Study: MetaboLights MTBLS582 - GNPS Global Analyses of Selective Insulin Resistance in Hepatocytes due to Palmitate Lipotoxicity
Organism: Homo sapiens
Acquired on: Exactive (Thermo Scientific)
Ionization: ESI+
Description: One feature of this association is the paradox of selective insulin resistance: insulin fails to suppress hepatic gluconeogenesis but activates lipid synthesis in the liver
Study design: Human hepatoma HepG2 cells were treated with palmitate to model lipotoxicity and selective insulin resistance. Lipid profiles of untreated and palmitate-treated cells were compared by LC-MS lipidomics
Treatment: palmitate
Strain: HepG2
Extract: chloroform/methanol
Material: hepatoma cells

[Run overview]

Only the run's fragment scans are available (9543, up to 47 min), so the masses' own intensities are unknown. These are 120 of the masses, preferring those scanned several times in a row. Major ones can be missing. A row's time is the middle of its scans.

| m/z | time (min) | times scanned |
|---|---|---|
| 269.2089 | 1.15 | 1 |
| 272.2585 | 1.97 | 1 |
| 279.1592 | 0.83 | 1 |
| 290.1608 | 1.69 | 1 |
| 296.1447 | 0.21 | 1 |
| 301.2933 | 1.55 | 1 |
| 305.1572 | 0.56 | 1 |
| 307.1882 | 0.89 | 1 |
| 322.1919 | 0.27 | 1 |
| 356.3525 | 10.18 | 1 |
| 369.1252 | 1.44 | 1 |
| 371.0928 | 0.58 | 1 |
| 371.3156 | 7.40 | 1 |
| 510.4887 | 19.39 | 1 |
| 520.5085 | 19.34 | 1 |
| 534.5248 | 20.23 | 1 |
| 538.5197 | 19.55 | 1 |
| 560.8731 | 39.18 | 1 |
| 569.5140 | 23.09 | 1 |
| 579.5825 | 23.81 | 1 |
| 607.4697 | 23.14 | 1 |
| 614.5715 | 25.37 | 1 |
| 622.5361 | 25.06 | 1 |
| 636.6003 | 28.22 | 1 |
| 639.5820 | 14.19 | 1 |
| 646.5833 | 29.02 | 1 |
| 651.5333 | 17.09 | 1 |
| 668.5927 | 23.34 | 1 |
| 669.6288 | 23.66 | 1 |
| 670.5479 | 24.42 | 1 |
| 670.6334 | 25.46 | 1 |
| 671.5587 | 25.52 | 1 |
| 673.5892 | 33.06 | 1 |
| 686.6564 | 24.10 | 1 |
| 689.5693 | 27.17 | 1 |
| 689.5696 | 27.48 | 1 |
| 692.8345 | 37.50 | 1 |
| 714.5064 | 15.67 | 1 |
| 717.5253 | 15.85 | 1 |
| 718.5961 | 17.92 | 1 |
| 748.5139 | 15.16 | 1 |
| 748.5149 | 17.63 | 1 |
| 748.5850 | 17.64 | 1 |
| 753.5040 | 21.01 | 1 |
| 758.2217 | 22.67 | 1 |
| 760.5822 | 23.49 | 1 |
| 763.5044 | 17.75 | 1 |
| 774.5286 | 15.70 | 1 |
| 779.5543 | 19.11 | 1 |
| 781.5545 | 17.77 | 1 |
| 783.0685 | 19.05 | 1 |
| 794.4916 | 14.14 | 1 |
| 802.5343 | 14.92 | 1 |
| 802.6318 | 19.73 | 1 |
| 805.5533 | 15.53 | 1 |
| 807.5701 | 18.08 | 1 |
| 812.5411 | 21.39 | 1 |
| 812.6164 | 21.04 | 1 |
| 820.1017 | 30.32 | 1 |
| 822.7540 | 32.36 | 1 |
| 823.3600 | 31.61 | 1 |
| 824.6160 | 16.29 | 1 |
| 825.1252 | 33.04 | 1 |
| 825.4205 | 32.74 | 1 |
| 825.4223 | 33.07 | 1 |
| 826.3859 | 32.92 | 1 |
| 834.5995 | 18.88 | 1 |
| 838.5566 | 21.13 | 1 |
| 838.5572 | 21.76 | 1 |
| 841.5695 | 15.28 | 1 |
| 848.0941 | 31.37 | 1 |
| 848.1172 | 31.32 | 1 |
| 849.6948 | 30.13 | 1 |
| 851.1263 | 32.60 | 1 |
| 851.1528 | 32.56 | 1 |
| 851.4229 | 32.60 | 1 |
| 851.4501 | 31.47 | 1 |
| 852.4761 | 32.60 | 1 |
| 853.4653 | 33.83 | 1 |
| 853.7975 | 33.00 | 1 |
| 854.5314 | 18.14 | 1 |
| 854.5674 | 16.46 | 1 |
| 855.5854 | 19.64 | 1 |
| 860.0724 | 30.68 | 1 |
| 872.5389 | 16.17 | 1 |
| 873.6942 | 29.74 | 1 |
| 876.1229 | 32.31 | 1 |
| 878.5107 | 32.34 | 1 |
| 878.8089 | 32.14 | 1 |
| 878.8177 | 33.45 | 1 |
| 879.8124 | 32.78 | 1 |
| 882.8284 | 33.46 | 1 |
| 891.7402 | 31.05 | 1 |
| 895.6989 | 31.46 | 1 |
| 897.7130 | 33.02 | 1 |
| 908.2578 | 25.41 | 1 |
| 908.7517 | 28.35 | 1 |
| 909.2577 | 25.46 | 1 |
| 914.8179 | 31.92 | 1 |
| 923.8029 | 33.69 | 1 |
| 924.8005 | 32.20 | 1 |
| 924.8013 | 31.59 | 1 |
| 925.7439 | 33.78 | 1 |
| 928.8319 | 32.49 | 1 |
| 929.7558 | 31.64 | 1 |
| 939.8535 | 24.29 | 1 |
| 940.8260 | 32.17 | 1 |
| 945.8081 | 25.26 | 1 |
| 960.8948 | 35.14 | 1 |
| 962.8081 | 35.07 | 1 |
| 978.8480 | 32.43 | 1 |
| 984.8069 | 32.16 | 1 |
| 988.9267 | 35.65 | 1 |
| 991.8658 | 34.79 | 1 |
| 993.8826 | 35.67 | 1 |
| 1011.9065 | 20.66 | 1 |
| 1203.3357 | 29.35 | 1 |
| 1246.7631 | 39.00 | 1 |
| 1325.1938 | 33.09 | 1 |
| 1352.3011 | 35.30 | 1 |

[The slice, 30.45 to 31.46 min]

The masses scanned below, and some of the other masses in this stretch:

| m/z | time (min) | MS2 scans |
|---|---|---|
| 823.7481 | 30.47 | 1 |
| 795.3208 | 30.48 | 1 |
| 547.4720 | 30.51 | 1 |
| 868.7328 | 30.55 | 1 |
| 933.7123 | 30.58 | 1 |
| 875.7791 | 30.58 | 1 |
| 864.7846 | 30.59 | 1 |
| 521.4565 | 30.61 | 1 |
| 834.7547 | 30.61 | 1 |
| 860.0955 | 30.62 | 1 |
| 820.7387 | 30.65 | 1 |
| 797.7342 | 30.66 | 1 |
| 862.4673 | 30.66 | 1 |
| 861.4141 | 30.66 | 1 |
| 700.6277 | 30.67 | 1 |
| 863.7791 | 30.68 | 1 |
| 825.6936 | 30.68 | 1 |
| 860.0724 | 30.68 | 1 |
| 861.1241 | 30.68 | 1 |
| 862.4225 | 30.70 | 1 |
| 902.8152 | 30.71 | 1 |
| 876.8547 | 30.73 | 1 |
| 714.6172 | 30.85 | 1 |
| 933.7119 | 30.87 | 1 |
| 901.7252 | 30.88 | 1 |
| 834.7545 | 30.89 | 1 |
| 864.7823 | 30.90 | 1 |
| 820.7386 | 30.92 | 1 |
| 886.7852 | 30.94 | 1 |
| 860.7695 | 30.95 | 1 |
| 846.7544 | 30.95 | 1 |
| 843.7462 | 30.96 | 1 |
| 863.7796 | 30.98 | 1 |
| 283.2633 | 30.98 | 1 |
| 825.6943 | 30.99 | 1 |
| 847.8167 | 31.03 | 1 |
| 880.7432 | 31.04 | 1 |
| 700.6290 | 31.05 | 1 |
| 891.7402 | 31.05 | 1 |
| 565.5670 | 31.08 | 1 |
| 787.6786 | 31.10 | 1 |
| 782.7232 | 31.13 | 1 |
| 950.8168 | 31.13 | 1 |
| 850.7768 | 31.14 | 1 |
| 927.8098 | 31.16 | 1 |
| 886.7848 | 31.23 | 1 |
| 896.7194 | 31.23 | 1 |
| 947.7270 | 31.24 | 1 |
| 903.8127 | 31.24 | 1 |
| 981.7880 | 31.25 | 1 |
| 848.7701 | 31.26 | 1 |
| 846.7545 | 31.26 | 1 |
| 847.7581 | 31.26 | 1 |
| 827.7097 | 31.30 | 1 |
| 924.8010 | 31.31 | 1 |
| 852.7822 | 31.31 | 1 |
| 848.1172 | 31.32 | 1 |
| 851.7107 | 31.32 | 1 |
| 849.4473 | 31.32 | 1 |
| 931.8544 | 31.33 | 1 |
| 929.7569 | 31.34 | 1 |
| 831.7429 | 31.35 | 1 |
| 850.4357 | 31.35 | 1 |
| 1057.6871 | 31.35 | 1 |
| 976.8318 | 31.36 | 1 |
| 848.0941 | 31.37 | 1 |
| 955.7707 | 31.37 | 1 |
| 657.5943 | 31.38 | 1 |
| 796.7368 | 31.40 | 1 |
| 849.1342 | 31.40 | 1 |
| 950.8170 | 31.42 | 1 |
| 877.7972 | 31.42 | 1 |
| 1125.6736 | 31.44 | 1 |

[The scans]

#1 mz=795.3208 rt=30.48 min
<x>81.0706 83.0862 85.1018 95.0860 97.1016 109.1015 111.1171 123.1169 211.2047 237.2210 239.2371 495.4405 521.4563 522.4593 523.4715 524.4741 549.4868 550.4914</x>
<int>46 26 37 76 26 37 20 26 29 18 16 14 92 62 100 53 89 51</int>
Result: By mass alone: 123.1169 C9H15+, 111.1171 C8H15+, 109.1015 C8H13+, 97.1016 C7H13+, 95.0860 C7H11+, 85.1018 C6H13+, 83.0862 C6H11+, 81.0706 C6H9+.

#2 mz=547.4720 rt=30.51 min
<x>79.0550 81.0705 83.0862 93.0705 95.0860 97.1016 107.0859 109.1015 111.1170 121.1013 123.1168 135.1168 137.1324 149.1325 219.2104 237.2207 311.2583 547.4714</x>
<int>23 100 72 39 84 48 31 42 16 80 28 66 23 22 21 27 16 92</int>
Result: Tentative composition C35H63O4+.
Annotated peaks:
547.4714 C35H63O4+ precursor
149.1325 C11H17+
137.1324 C10H17+
135.1168 C10H15+
123.1168 C9H15+
121.1013 C9H13+
111.1170 C8H15+
109.1015 C8H13+
107.0859 C8H11+
97.1016 C7H13+
95.0860 C7H11+
93.0705 C7H9+
83.0862 C6H11+
81.0705 C6H9+
79.0550 C6H7+

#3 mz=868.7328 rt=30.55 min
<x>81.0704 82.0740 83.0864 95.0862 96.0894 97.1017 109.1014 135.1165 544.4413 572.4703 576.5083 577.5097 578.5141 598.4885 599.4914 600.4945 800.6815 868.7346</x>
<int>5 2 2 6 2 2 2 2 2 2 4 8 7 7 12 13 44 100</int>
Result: By mass alone: 109.1014 C8H13+, 97.1017 C7H13+, 95.0862 C7H11+, 81.0704 C6H9+.

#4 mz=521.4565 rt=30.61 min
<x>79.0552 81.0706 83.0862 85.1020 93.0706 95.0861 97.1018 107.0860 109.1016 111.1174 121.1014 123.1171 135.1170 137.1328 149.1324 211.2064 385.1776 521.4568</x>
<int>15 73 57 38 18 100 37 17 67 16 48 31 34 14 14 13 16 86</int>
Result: Composition C33H61O4+; not identified further. Estimated probability 1.00. Class: Glycerolipids.
Annotated peaks:
521.4568 C33H61O4+ precursor
211.2064 C14H27O+
149.1324 C11H17+
137.1328 C10H17+
135.1170 C10H15+
123.1171 C9H15+
121.1014 C9H13+
111.1174 C8H15+
109.1016 C8H13+
107.0860 C8H11+
97.1018 C7H13+
95.0861 C7H11+
93.0706 C7H9+
85.1020 C6H13+
83.0862 C6H11+
81.0706 C6H9+
79.0552 C6H7+

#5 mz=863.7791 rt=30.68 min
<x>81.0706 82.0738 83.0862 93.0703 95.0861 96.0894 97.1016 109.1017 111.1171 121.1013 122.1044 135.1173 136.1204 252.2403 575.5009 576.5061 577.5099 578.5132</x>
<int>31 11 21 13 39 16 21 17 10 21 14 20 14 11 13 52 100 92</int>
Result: Tentative composition C53H103N2O6+. This ion alone may not settle the call. Estimated probability 0.72.
Annotated peaks:
577.5099 C36H67NO4+•
575.5009 C32H67N2O6+
135.1173 C10H15+
121.1013 C9H13+
111.1171 C8H15+
109.1017 C8H13+
97.1016 C7H13+
95.0861 C7H11+
93.0703 C7H9+
83.0862 C6H11+
81.0706 C6H9+

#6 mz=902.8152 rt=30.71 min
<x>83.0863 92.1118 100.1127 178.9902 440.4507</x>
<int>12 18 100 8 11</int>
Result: Composition C57H108NO6+; not identified further. Estimated probability 0.92.
Annotated peaks:
83.0863 C6H11+

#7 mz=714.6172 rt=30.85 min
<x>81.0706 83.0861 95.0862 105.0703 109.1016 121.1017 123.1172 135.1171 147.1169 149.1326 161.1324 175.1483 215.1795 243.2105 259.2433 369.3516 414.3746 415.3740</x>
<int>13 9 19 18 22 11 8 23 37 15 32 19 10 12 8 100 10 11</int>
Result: [M+NH4]+ of CE 22:6, C49H76O2 (rule-based lipid annotation). The chain is known only by its carbons and double bonds.
Annotated peaks:
414.3746 C28H48NO+
259.2433 C19H31+
215.1795 C16H23+
175.1483 C13H19+
161.1324 C12H17+
149.1326 C11H17+
147.1169 C11H15+
135.1171 C10H15+
123.1172 C9H15+
121.1017 C9H13+
109.1016 C8H13+
105.0703 C8H9+
95.0862 C7H11+
83.0861 C6H11+
81.0706 C6H9+

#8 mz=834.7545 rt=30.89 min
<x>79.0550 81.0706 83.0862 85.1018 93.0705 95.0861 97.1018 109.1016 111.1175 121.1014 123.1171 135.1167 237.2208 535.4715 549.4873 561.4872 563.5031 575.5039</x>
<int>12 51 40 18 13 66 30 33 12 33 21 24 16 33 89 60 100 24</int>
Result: Level 3: TG 49:2 | C52H96O6 | [M+NH4]+. Only the total of carbons and double bonds is known.
Annotated peaks:
575.5039 C37H67O4+
135.1167 C10H15+
123.1171 C9H15+
121.1014 C9H13+
111.1175 C8H15+
109.1016 C8H13+
97.1018 C7H13+
95.0861 C7H11+
93.0705 C7H9+
85.1018 C6H13+
83.0862 C6H11+
81.0706 C6H9+
79.0550 C6H7+

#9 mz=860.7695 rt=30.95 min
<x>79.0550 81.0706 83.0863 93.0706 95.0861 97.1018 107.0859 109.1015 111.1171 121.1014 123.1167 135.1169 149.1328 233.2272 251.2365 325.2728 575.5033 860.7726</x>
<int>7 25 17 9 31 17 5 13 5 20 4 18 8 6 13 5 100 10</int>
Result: [M+NH4]+ of TG 51:3, C54H98O6 (rule-based lipid annotation).
Annotated peaks:
860.7726 C54H102NO6+ precursor
233.2272 C17H29+
149.1328 C11H17+
135.1169 C10H15+
123.1167 C9H15+
121.1014 C9H13+
111.1171 C8H15+
109.1015 C8H13+
107.0859 C8H11+
97.1018 C7H13+
95.0861 C7H11+
93.0706 C7H9+
83.0863 C6H11+
81.0706 C6H9+
79.0550 C6H7+

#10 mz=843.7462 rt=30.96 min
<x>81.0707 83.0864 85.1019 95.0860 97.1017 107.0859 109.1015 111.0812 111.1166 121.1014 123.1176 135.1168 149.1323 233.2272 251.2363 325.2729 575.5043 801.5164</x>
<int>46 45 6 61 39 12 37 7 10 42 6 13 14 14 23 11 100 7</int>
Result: Ion C54H99O6+, likely [M+H]+ of C54H98O6; structure open. Estimated probability 0.90.
Annotated peaks:
575.5043 C37H67O4+
233.2272 C17H29+
149.1323 C11H17+
135.1168 C10H15+
123.1176 C9H15+
121.1014 C9H13+
111.1166 C8H15+
111.0812 C7H11O+
109.1015 C8H13+
107.0859 C8H11+
97.1017 C7H13+
95.0860 C7H11+
85.1019 C6H13+
83.0864 C6H11+
81.0707 C6H9+

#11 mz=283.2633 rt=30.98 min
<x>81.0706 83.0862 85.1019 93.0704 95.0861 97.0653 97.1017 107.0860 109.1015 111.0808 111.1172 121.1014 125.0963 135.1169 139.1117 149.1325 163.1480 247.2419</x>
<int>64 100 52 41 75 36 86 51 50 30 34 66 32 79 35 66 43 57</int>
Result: Composition C18H35O2+; not identified further. Estimated probability 1.00.
Annotated peaks:
149.1325 C11H17+
139.1117 C9H15O+ (loss of C9H20O)
135.1169 C10H15+
125.0963 C8H13O+ (loss of C10H22O)
121.1014 C9H13+
111.1172 C8H15+ (loss of C10H20O2)
111.0808 C7H11O+ (loss of C11H24O)
109.1015 C8H13+ (loss of C10H22O2)
107.0860 C8H11+
97.1017 C7H13+ (loss of C11H22O2)
97.0653 C6H9O+ (loss of C12H26O)
95.0861 C7H11+ (loss of C11H24O2)
93.0704 C7H9+
85.1019 C6H13+ (loss of C12H22O2)
83.0862 C6H11+
81.0706 C6H9+

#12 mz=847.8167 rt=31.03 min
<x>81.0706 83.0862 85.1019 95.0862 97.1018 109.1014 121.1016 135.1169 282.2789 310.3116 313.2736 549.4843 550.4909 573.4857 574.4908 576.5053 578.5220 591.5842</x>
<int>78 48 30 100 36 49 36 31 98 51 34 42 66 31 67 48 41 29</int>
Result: By mass alone: 135.1169 C10H15+, 121.1016 C9H13+, 109.1014 C8H13+, 97.1018 C7H13+, 95.0862 C7H11+, 85.1019 C6H13+, 83.0862 C6H11+, 81.0706 C6H9+.

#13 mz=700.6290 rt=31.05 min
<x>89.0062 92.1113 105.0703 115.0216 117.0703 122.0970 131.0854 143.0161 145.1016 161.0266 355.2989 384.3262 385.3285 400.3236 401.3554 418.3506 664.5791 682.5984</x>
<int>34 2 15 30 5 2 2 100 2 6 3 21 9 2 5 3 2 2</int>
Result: By mass alone: 117.0703 C9H9+, 105.0703 C8H9+.

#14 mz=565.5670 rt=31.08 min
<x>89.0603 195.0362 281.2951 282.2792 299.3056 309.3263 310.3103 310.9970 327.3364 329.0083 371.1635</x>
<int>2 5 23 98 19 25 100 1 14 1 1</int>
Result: Composition C36H73N2O2+; not identified further.

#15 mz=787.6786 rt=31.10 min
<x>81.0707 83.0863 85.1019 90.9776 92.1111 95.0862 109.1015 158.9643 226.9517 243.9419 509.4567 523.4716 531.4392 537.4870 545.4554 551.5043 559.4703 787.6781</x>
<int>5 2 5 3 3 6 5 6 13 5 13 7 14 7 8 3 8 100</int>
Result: Tentative composition C48H92NaO6+.
Annotated peaks:
787.6781 C48H92NaO6+ precursor
559.4703 C34H64NaO4+
545.4554 C33H62NaO4+
537.4870 C32H66NaO4+
531.4392 C32H60NaO4+
523.4716 C31H64NaO4+
509.4567 C30H62NaO4+
109.1015 C8H13+
95.0862 C7H11+
85.1019 C6H13+
83.0863 C6H11+
81.0707 C6H9+

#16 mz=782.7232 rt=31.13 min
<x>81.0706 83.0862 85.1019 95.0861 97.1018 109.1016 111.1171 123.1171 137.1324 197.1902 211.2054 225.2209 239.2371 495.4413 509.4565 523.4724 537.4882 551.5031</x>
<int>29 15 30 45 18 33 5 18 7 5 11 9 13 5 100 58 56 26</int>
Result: Level 3: TG 45:0 | C48H92O6 | [M+NH4]+. Sum composition; the individual chains are not resolved.
Annotated peaks:
537.4882 C34H65O4+
495.4413 C31H59O4+
239.2371 C16H31O+
197.1902 C13H25O+
137.1324 C10H17+
123.1171 C9H15+
111.1171 C8H15+
109.1016 C8H13+
97.1018 C7H13+
95.0861 C7H11+
85.1019 C6H13+
83.0862 C6H11+
81.0706 C6H9+

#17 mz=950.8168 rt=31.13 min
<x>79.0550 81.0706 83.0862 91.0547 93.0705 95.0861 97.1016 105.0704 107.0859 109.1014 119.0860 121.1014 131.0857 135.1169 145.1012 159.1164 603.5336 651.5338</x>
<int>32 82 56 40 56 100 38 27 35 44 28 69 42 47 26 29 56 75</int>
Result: [M+NH4]+ of TG 58:7, C61H104O6 (rule-based lipid annotation). Sum composition; the individual chains are not resolved.
Annotated peaks:
145.1012 C11H13+
135.1169 C10H15+
131.0857 C10H11+
121.1014 C9H13+
119.0860 C9H11+
109.1014 C8H13+
107.0859 C8H11+
105.0704 C8H9+
97.1016 C7H13+
95.0861 C7H11+
93.0705 C7H9+
91.0547 C7H7+
83.0862 C6H11+
81.0706 C6H9+
79.0550 C6H7+

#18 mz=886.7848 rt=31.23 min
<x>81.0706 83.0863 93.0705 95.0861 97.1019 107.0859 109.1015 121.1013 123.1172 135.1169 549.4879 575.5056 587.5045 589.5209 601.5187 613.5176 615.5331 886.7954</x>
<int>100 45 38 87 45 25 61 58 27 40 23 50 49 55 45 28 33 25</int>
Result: [M+NH4]+ of TG 53:4, C56H100O6 (rule-based lipid annotation). Only the total of carbons and double bonds is known.
Annotated peaks:
886.7954 C56H104NO6+ precursor
589.5209 C38H69O4+
587.5045 C38H67O4+
575.5056 C37H67O4+
135.1169 C10H15+
123.1172 C9H15+
121.1013 C9H13+
109.1015 C8H13+
107.0859 C8H11+
97.1019 C7H13+
95.0861 C7H11+
93.0705 C7H9+
83.0863 C6H11+
81.0706 C6H9+

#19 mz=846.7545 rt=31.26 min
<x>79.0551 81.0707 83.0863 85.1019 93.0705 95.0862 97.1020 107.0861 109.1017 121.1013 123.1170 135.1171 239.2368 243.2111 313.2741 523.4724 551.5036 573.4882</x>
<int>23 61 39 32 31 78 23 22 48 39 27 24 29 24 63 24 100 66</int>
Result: Level 3: TG 50:3 | C53H96O6 | [M+NH4]+. Only the total of carbons and double bonds is known.
Annotated peaks:
313.2741 C19H37O3+
243.2111 C18H27+
135.1171 C10H15+
123.1170 C9H15+
121.1013 C9H13+
109.1017 C8H13+
107.0861 C8H11+
97.1020 C7H13+
95.0862 C7H11+
93.0705 C7H9+
85.1019 C6H13+
83.0863 C6H11+
81.0707 C6H9+
79.0551 C6H7+

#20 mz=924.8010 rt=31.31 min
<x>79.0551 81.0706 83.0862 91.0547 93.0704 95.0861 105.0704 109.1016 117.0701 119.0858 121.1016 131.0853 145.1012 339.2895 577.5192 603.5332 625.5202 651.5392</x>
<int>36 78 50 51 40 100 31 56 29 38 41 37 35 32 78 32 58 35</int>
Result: triacylglycerol; TG 56:6; C59H102O6; [M+NH4]+. Only the total of carbons and double bonds is known.
Annotated peaks:
651.5392 C43H71O4+
625.5202 C41H69O4+
145.1012 C11H13+
131.0853 C10H11+
121.1016 C9H13+
119.0858 C9H11+
117.0701 C9H9+
109.1016 C8H13+
105.0704 C8H9+
95.0861 C7H11+
93.0704 C7H9+
91.0547 C7H7+
83.0862 C6H11+
81.0706 C6H9+
79.0551 C6H7+

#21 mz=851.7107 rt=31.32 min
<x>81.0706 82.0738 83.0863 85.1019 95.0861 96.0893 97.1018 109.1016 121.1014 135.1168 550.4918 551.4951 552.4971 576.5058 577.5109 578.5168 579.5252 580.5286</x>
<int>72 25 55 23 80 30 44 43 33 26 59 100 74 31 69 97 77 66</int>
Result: Elutes with scan 19, and together they fit one molecule, C53H96O6, as [M+NH4]+ there and [M+Na]+ here. That would make the ion C53H96NaO6+.

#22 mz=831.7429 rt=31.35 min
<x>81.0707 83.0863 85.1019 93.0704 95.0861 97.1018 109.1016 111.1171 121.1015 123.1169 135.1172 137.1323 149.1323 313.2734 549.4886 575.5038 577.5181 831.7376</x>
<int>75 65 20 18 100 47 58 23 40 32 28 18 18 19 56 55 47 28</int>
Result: Tentative composition C53H99O6+.
Annotated peaks:
831.7376 C53H99O6+ precursor
549.4886 C35H65O4+
149.1323 C11H17+
137.1323 C10H17+
135.1172 C10H15+
123.1169 C9H15+
121.1015 C9H13+
111.1171 C8H15+
109.1016 C8H13+
97.1018 C7H13+
95.0861 C7H11+
93.0704 C7H9+
85.1019 C6H13+
83.0863 C6H11+
81.0707 C6H9+

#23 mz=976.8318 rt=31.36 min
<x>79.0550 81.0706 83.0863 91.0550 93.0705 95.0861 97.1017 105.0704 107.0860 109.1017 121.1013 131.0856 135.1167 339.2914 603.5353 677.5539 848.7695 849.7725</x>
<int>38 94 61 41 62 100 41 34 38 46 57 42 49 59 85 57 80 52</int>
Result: Composition C63H110NO6+; not identified further. Estimated probability 0.99. Class: Glycerolipids.
Annotated peaks:
849.7725 C57H101O4+ (loss of C6H9NO2)
848.7695 C60H98NO+
677.5539 C45H73O4+
603.5353 C39H71O4+
339.2914 C21H39O3+
135.1167 C10H15+
131.0856 C10H11+
121.1013 C9H13+
109.1017 C8H13+
107.0860 C8H11+
105.0704 C8H9+
97.1017 C7H13+
95.0861 C7H11+
93.0705 C7H9+
91.0550 C7H7+
83.0863 C6H11+
81.0706 C6H9+
79.0550 C6H7+

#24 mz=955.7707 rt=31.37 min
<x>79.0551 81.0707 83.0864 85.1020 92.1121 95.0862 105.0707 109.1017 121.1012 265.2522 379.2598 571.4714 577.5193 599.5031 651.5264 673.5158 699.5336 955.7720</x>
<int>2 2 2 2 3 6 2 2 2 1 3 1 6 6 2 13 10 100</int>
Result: Composition C61H104NaO6+; not identified further. Estimated probability 0.96. Class: Glycerolipids. This ion alone may not settle the call.
Annotated peaks:
955.7720 C61H104NaO6+ precursor
699.5336 C45H72NaO4+
599.5031 C37H68NaO4+
577.5193 C35H70NaO4+
571.4714 C35H64NaO4+
265.2522 C16H34NaO+
121.1012 C9H13+
109.1017 C8H13+
105.0707 C8H9+
95.0862 C7H11+
85.1020 C6H13+
83.0864 C6H11+
81.0707 C6H9+
79.0551 C6H7+

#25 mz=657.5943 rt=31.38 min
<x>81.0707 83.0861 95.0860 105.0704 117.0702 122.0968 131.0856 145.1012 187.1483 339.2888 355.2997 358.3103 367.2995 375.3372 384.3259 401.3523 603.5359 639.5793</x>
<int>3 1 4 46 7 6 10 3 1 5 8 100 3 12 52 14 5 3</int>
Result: Tentative composition C42H77N2O3+.

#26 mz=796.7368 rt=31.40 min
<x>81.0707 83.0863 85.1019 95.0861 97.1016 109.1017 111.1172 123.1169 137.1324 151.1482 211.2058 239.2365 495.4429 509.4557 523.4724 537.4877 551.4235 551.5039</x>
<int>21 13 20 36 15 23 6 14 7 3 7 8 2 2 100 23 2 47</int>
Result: triacylglycerol; TG 46:0; C49H94O6; [M+NH4]+.
Annotated peaks:
551.5039 C35H67O4+
211.2058 C14H27O+
137.1324 C10H17+
123.1169 C9H15+
111.1172 C8H15+
109.1017 C8H13+
97.1016 C7H13+
95.0861 C7H11+
85.1019 C6H13+
83.0863 C6H11+
81.0707 C6H9+

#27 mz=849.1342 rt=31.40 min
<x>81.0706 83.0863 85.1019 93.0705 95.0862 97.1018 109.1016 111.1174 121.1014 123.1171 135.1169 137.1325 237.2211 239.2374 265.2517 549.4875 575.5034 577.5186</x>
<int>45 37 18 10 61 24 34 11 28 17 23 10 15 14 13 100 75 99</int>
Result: By mass alone: 135.1169 C10H15+, 123.1171 C9H15+, 121.1014 C9H13+, 111.1174 C8H15+, 109.1016 C8H13+, 97.1018 C7H13+, 95.0862 C7H11+, 93.0705 C7H9+, 85.1019 C6H13+, 83.0863 C6H11+, 81.0706 C6H9+.

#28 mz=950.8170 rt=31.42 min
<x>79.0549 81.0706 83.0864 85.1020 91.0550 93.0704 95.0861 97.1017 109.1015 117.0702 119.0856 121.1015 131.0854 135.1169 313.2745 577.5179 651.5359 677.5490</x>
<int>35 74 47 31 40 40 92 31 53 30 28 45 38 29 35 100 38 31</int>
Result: Level 3: TG 58:7 | C61H104O6 | [M+NH4]+. Sum composition; the individual chains are not resolved.
Annotated peaks:
651.5359 C43H71O4+
313.2745 C19H37O3+
135.1169 C10H15+
131.0854 C10H11+
121.1015 C9H13+
119.0856 C9H11+
117.0702 C9H9+
109.1015 C8H13+
97.1017 C7H13+
95.0861 C7H11+
93.0704 C7H9+
91.0550 C7H7+
85.1020 C6H13+
83.0864 C6H11+
81.0706 C6H9+
79.0549 C6H7+

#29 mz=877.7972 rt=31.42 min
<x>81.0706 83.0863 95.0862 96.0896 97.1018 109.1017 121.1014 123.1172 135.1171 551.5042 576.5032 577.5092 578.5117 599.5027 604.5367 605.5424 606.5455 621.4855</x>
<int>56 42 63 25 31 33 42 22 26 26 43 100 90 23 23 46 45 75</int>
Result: Composition C54H105N2O6+; not identified further. This ion alone may not settle the call. Estimated probability 0.91.
Annotated peaks:
605.5424 C38H71NO4+•
599.5027 C34H67N2O6+
577.5092 C36H67NO4+•
576.5032 C36H66NO4+
551.5042 C35H67O4+
135.1171 C10H15+
123.1172 C9H15+
121.1014 C9H13+
109.1017 C8H13+
97.1018 C7H13+
95.0862 C7H11+
83.0863 C6H11+
81.0706 C6H9+

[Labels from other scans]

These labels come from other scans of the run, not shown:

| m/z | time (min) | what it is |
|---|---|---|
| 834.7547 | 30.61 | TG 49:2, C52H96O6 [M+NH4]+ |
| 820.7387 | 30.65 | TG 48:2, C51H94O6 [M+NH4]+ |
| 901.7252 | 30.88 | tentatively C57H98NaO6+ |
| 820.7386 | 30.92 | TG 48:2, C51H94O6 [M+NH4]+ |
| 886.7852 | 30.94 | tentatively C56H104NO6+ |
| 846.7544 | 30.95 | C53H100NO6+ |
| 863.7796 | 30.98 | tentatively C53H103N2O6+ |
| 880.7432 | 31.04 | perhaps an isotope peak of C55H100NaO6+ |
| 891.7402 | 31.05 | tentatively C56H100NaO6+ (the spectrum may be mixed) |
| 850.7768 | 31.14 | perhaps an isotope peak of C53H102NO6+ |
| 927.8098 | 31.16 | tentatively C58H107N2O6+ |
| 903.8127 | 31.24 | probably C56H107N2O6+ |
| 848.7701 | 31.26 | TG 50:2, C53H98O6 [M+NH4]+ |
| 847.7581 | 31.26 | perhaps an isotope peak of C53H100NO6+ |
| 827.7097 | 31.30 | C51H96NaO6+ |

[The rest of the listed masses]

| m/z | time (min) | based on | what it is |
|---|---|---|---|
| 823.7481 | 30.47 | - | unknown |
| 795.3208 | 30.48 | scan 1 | unknown |
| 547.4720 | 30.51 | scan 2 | tentatively C35H63O4+ |
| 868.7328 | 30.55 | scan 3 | unknown |
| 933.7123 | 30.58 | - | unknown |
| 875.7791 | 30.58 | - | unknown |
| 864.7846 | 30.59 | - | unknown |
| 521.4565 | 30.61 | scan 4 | C33H61O4+ |
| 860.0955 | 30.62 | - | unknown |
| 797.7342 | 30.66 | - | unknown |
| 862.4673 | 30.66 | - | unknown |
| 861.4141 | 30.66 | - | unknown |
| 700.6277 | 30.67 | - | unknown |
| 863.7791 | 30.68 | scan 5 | tentatively C53H103N2O6+ |
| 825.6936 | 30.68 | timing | probably [M+Na]+ of the molecule that gives 820.7387 (TG 48:2) |
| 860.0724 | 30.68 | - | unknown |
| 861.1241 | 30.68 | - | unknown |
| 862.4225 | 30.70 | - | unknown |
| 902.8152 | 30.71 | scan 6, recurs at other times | C57H108NO6+ (perhaps background, or a peak's tail) |
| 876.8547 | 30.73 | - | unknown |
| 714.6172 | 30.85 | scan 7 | CE 22:6, C49H76O2 [M+NH4]+ |
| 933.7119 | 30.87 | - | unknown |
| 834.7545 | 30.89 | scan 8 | TG 49:2, C52H96O6 [M+NH4]+ |
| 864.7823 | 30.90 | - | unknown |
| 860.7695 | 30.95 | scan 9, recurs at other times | TG 51:3, C54H98O6 [M+NH4]+ (perhaps background, or a peak's tail) |
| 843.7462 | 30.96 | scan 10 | probably C54H98O6 [M+H]+ |
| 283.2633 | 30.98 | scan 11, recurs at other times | C18H35O2+ (perhaps background, or a peak's tail) |
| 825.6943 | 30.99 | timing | probably [M+Na]+ of the molecule that gives 820.7386 (TG 48:2) |
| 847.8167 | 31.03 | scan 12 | unknown |
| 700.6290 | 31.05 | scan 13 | unknown |
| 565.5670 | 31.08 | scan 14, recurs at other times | probably C36H73N2O2+ (perhaps background, or a peak's tail) |
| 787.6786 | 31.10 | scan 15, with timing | probably [M+Na]+ of the molecule that gives 782.7232 (TG 45:0) |
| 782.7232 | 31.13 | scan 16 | TG 45:0, C48H92O6 [M+NH4]+ |
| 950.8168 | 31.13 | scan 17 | TG 58:7, C61H104O6 [M+NH4]+ |
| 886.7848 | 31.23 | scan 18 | TG 53:4, C56H100O6 [M+NH4]+ |
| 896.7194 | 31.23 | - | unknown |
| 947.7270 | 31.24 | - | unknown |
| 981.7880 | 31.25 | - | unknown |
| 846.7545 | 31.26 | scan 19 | TG 50:3, C53H96O6 [M+NH4]+ |
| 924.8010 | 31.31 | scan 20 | TG 56:6, C59H102O6 [M+NH4]+ |
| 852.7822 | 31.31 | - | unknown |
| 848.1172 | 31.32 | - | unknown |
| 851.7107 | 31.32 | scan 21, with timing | probably [M+Na]+ of the molecule that gives 846.7545 (TG 50:3) |
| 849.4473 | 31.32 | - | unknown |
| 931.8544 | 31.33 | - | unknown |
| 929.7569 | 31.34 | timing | probably [M+Na]+ of the molecule that gives 924.8010 (TG 56:6) |
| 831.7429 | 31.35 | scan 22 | tentatively C53H99O6+ |
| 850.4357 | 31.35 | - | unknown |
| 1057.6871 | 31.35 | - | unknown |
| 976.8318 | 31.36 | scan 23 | C63H110NO6+ |
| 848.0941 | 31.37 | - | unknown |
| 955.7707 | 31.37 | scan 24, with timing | probably [M+Na]+ of the molecule that gives 950.8170 (TG 58:7) |
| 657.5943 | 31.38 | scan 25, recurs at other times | tentatively C42H77N2O3+ (perhaps background, or a peak's tail) |
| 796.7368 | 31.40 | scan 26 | TG 46:0, C49H94O6 [M+NH4]+ |
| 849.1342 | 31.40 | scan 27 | unknown |
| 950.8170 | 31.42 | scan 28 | TG 58:7, C61H104O6 [M+NH4]+ |
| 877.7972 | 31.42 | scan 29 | probably C54H105N2O6+ |
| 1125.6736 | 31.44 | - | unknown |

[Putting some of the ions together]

- At 30.65 min, 2 masses probably come from one molecule, TG 48:2 (C51H94O6): 820.7387 [M+NH4]+ and 825.6936 [M+Na]+.
- At 30.92 min, 2 masses probably come from one molecule, TG 48:2 (C51H94O6): 820.7386 [M+NH4]+ and 825.6943 [M+Na]+.
- At 31.13 min, 2 masses probably come from one molecule, TG 45:0 (C48H92O6): 782.7232 [M+NH4]+ and 787.6786 [M+Na]+.
- At 31.26 min, 2 masses probably come from one molecule, TG 50:3 (C53H96O6): 846.7545 [M+NH4]+ and 851.7107 [M+Na]+.
- At 31.31 min, 2 masses probably come from one molecule, TG 56:6 (C59H102O6): 924.8010 [M+NH4]+ and 929.7569 [M+Na]+.
- At 31.42 min, 2 masses probably come from one molecule, TG 58:7 (C61H104O6): 950.8170 [M+NH4]+ and 955.7707 [M+Na]+.